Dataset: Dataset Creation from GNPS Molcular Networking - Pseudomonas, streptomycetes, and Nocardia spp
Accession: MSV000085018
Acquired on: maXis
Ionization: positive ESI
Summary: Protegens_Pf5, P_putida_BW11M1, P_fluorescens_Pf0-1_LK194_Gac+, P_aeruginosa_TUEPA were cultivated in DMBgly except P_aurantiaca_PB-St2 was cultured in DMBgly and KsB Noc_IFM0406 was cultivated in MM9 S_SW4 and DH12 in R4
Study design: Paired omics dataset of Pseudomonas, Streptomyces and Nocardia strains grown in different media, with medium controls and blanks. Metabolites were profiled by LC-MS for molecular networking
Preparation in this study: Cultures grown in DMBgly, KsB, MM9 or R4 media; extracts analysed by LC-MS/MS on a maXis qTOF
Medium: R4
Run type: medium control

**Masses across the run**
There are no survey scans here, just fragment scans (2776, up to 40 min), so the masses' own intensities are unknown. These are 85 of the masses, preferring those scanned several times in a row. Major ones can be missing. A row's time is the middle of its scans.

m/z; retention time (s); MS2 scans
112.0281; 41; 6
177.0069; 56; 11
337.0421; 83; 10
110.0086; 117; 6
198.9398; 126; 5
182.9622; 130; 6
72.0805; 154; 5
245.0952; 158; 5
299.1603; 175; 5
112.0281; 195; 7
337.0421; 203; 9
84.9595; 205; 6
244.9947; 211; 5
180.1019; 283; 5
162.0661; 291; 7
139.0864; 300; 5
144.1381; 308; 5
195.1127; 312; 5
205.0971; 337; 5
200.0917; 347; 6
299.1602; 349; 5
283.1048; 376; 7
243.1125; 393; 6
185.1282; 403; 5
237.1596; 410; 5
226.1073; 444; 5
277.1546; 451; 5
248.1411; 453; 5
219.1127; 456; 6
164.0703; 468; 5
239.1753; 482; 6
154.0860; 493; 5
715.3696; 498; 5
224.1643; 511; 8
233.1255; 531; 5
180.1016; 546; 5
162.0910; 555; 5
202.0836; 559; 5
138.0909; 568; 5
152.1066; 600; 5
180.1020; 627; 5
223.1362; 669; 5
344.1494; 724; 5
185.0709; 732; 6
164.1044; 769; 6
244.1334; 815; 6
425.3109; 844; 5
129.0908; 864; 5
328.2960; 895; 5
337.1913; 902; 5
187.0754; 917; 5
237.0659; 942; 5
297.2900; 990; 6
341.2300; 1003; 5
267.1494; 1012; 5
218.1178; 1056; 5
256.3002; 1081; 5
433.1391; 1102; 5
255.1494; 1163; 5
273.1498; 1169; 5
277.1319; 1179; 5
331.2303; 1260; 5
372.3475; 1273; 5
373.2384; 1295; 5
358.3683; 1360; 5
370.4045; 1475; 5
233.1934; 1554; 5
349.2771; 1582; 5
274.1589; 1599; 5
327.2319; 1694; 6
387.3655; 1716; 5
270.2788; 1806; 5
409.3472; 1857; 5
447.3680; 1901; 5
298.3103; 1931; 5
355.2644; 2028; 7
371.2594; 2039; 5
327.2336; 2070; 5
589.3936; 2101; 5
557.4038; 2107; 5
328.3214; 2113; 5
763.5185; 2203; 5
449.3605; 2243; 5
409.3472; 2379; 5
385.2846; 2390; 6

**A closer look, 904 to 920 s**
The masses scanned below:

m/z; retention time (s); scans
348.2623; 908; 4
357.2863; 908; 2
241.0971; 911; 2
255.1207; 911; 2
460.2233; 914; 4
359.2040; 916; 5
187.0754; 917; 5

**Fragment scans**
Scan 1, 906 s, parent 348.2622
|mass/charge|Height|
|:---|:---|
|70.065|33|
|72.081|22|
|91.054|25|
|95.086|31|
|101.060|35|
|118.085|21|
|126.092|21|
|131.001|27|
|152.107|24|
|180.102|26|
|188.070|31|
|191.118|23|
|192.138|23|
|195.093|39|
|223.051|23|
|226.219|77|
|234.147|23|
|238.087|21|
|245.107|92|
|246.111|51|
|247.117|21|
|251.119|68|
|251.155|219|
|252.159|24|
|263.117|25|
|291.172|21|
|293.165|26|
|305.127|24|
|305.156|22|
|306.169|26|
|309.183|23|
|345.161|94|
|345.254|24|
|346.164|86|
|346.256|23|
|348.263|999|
Ion formula C18H35N3NaO2+; adduct and structure open. Another ion of the same compound would help confirm this.

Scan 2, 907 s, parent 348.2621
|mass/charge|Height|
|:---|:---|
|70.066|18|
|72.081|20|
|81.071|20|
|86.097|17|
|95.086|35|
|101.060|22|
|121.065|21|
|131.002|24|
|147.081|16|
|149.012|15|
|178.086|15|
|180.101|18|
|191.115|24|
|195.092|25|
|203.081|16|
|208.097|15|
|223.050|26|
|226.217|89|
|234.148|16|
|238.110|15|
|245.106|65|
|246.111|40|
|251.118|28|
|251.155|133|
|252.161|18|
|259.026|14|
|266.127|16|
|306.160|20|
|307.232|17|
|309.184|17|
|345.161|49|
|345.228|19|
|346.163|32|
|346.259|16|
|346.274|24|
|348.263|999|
Ion formula C18H35N3NaO2+; adduct and structure open. Another ion of the same compound would help confirm this.

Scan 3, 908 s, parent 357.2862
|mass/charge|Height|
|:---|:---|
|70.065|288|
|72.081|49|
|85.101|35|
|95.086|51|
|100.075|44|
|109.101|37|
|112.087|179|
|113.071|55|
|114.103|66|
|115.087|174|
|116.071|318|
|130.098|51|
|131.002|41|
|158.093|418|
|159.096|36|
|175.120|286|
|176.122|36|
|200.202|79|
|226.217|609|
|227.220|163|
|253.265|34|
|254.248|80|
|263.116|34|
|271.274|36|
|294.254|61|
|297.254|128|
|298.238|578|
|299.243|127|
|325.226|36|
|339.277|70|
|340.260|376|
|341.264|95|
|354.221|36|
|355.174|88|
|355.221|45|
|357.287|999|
[M+H]+ of C18H36N4O3; a weak lead is Arg-C12:0, CCCCCCCCCCCC(=O)NC(CCCNC(=N)N)C(=O)O or something close to it. Likely class: Carboxylic acids and derivatives.
Fragment ions: 357.287 C18H37N4O3+ (precursor); 340.260 C18H34N3O3+; 339.277 C18H35N4O2+; 298.238 C17H32NO3+; 297.254 C17H33N2O2+; 294.254 C17H32N3O+; 271.274 C16H35N2O+; 254.248 C16H32NO+; 253.265 C16H33N2+; 226.217 C14H28NO+; 200.202 C12H26NO+; 175.120 C6H15N4O2+; 158.093 C6H12N3O2+; 130.098 C5H12N3O+; 116.071 C5H10NO2+; 115.087 C5H11N2O+; 114.103 C5H12N3+; 113.071 C5H9N2O+; 112.087 C5H10N3+; 109.101 C8H13+; 100.075 C5H10NO+; 95.086 C7H11+; 85.101 C6H13+; 72.081 C4H10N+; 70.065 C4H8N+

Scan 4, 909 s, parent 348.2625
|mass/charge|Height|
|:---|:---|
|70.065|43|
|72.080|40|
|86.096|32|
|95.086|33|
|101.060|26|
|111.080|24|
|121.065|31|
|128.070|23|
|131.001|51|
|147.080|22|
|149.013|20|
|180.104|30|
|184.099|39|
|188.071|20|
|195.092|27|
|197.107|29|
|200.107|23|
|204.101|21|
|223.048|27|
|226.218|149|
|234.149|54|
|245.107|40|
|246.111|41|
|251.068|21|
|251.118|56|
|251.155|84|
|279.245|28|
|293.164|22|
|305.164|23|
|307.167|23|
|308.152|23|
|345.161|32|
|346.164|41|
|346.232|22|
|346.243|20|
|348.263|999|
Ion formula C18H35N3NaO2+; adduct and structure open. Another ion of the same compound would help confirm this.

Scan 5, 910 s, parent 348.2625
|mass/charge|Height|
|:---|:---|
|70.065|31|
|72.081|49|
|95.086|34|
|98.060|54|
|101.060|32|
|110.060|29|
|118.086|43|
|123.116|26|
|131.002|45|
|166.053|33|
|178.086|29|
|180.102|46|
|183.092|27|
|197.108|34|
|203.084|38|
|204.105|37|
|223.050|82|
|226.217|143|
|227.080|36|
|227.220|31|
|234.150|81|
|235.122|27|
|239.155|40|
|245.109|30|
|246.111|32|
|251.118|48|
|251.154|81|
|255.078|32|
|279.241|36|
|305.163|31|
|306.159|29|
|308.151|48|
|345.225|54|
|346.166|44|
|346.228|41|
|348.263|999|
Ion formula probably C18H35N3NaO2+. Another ion of the same compound would help confirm this.

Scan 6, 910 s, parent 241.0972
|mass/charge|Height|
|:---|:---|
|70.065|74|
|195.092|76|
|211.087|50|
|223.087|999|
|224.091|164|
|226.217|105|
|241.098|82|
Likely O=C(O)CCc1nccc2c1[nH]c1ccccc12 or a close isomer (C14H12N2O2, [M+H]+).
Fragment ions: 241.098 C14H13N2O2+ (precursor); 223.087 C14H11N2O+; 211.087 C13H11N2O+; 195.092 C13H11N2+; 70.065 C4H8N+
Possible structures for C14H12N2O2 [M+H]+ (probability): O=C(O)CCc1nccc2c1[nH]c1ccccc12 0.24; 1-[3-(hydroxymethyl)-9H-pyrido[3,4-b]indol-1-yl]ethanone, CC(=O)c1nc(CO)cc2c1[nH]c1ccccc12 0.08; 3-(5H-pyrido[4,3-b]indol-6-yl)propanoic acid, O=C(O)CCc1cccc2c1[nH]c1ccncc12 0.03; not listed 0.65

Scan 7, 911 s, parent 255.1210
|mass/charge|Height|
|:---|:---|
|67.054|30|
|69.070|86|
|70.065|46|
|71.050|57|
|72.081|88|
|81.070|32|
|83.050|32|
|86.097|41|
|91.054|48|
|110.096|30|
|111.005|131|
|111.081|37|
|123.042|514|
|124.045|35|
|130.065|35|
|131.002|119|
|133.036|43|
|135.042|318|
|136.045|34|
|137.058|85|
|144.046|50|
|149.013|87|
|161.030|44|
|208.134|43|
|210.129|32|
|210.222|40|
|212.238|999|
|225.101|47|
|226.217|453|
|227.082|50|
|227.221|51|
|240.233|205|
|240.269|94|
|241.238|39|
By mass alone: 72.081 C4H10N+, 71.050 C4H7O+, 69.070 C5H9+. No confident formula. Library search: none.

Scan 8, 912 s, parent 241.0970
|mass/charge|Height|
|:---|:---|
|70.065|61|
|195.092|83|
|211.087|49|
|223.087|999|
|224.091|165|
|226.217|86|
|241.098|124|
Likely O=C(O)CCc1nccc2c1[nH]c1ccccc12 or a close isomer (C14H12N2O2, [M+H]+).
Fragment ions: 223.087 C14H11N2O+; 211.087 C13H11N2O+; 195.092 C13H11N2+; 70.065 C4H8N+
Possible structures for C14H12N2O2 [M+H]+ (probability): O=C(O)CCc1nccc2c1[nH]c1ccccc12 0.24; 1-[3-(hydroxymethyl)-9H-pyrido[3,4-b]indol-1-yl]ethanone, CC(=O)c1nc(CO)cc2c1[nH]c1ccccc12 0.08; 3-(5H-pyrido[4,3-b]indol-6-yl)propanoic acid, O=C(O)CCc1cccc2c1[nH]c1ccncc12 0.03; not listed 0.65

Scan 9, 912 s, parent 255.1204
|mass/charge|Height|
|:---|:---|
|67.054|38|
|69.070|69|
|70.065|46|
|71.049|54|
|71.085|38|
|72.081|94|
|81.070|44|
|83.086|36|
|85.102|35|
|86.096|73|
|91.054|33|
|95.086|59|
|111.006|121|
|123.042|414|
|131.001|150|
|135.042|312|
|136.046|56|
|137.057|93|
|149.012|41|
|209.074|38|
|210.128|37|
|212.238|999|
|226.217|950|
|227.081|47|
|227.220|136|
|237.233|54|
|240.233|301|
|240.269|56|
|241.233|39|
By mass alone: 95.086 C7H11+, 86.096 C5H12N+, 72.081 C4H10N+, 69.070 C5H9+. No confident formula. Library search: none.

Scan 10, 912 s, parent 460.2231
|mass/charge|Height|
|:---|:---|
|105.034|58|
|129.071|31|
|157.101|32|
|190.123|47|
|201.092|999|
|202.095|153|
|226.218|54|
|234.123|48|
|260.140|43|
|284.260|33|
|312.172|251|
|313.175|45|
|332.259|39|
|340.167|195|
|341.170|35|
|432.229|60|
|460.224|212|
Ion C27H30N3O4+, likely [M+H]+ of C27H29N3O4; structure open.
Fragment ions: 460.224 C27H30N3O4+ (precursor); 432.229 C26H30N3O3+; 340.167 C19H22N3O3+; 312.172 C18H22N3O2+; 260.140 C14H18N3O2+; 234.123 C12H16N3O2+; 201.092 C13H13O2+; 190.123 C12H16NO+; 105.034 C7H5O+

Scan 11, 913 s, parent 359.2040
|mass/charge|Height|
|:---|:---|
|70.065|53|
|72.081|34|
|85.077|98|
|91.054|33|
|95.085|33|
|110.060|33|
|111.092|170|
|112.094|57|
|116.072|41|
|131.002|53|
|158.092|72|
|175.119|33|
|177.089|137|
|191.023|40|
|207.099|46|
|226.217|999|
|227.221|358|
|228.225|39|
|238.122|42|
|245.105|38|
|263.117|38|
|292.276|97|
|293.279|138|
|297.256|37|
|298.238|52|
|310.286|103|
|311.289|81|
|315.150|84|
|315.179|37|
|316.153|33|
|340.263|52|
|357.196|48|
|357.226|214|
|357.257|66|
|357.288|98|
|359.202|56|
By mass alone: 158.092 C6H12N3O2+, 111.092 C6H11N2+, 85.077 C4H9N2+, 70.065 C4H8N+. No confident formula. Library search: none.

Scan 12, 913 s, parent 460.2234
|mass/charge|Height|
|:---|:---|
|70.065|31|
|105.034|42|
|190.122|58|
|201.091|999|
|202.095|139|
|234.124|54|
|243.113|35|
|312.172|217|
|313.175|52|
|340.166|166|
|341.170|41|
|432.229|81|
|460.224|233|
Ion C27H30N3O4+, likely [M+H]+ of C27H29N3O4; structure open.
Fragment ions: 460.224 C27H30N3O4+ (precursor); 432.229 C26H30N3O3+; 340.166 C19H22N3O3+; 312.172 C18H22N3O2+; 234.124 C12H16N3O2+; 201.091 C13H13O2+; 190.122 C12H16NO+; 105.034 C7H5O+

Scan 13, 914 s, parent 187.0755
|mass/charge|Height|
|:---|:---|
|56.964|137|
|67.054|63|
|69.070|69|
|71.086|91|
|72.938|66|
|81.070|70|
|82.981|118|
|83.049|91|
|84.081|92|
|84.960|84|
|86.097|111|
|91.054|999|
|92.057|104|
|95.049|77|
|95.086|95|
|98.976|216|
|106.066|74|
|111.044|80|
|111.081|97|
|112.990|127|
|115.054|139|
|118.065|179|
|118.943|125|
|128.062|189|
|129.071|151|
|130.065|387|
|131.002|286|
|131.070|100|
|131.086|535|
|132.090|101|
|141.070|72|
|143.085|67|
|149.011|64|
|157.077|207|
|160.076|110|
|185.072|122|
By mass alone: 143.085 C11H11+, 141.070 C11H9+, 131.086 C10H11+, 130.065 C9H8N+, 129.071 C10H9+, 115.054 C9H7+, 111.081 C7H11O+, 106.066 C7H8N+, 91.054 C7H7+, 84.081 C5H10N+, 81.070 C6H9+, 67.054 C5H7+. No confident formula. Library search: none.

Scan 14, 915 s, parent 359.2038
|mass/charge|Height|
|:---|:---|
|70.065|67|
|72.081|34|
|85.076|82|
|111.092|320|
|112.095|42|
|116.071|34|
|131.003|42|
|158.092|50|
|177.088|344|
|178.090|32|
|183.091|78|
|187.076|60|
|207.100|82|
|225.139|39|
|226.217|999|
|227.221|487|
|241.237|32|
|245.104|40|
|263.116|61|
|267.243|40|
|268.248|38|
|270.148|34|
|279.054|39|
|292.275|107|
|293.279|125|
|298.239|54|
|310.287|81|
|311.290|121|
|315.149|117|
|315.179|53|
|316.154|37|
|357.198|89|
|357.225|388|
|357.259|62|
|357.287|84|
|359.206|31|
By mass alone: 111.092 C6H11N2+, 85.076 C4H9N2+, 70.065 C4H8N+. No confident formula. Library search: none.

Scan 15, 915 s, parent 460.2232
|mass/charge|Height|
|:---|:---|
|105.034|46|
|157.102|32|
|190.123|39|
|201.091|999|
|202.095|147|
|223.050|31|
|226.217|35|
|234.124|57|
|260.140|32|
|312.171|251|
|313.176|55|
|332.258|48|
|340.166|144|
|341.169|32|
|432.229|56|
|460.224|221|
Ion C27H30N3O4+, likely [M+H]+ of C27H29N3O4; structure open.
Fragment ions: 460.224 C27H30N3O4+ (precursor); 432.229 C26H30N3O3+; 340.166 C19H22N3O3+; 312.171 C18H22N3O2+; 234.124 C12H16N3O2+; 201.091 C13H13O2+; 105.034 C7H5O+

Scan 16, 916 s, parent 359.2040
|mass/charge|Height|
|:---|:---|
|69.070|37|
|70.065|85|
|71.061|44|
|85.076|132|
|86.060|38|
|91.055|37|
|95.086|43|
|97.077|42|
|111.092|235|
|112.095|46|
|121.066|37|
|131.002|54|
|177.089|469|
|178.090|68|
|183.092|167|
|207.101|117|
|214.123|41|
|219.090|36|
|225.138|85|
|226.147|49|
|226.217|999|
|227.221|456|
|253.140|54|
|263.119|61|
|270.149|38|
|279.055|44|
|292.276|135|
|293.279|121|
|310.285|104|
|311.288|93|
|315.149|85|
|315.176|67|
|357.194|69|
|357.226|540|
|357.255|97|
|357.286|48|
By mass alone: 111.092 C6H11N2+, 85.076 C4H9N2+, 70.065 C4H8N+. No confident formula. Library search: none.

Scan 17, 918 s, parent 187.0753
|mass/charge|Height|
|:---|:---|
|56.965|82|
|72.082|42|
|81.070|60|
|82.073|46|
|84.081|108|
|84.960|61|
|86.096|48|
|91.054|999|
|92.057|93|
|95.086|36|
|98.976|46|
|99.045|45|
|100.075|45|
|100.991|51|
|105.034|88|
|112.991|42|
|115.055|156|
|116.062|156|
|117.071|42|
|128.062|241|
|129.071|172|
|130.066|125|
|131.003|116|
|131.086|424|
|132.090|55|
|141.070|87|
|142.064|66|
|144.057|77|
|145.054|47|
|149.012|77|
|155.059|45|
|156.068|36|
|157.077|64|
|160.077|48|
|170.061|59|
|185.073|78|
Level 4: C12H11O2+.
Fragment ions: 141.070 C11H9+; 131.086 C10H11+; 129.071 C10H9+; 128.062 C10H8+•; 117.071 C9H9+; 116.062 C9H8+•; 115.055 C9H7+; 105.034 C7H5O+; 99.045 C5H7O2+; 91.054 C7H7+

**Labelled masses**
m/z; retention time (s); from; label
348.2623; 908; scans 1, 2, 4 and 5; probably C18H35N3NaO2+
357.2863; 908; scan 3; tentatively Arg-C12:0 or an isomer, C18H36N4O3 [M+H]+
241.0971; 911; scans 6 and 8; likely O=C(O)CCc1nccc2c1[nH]c1ccccc12 or an isomer, C14H12N2O2 [M+H]+
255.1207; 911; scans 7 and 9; unassigned
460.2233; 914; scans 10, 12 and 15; probably C27H29N3O4 [M+H]+
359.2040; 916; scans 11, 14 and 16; unassigned
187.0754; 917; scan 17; C12H11O2+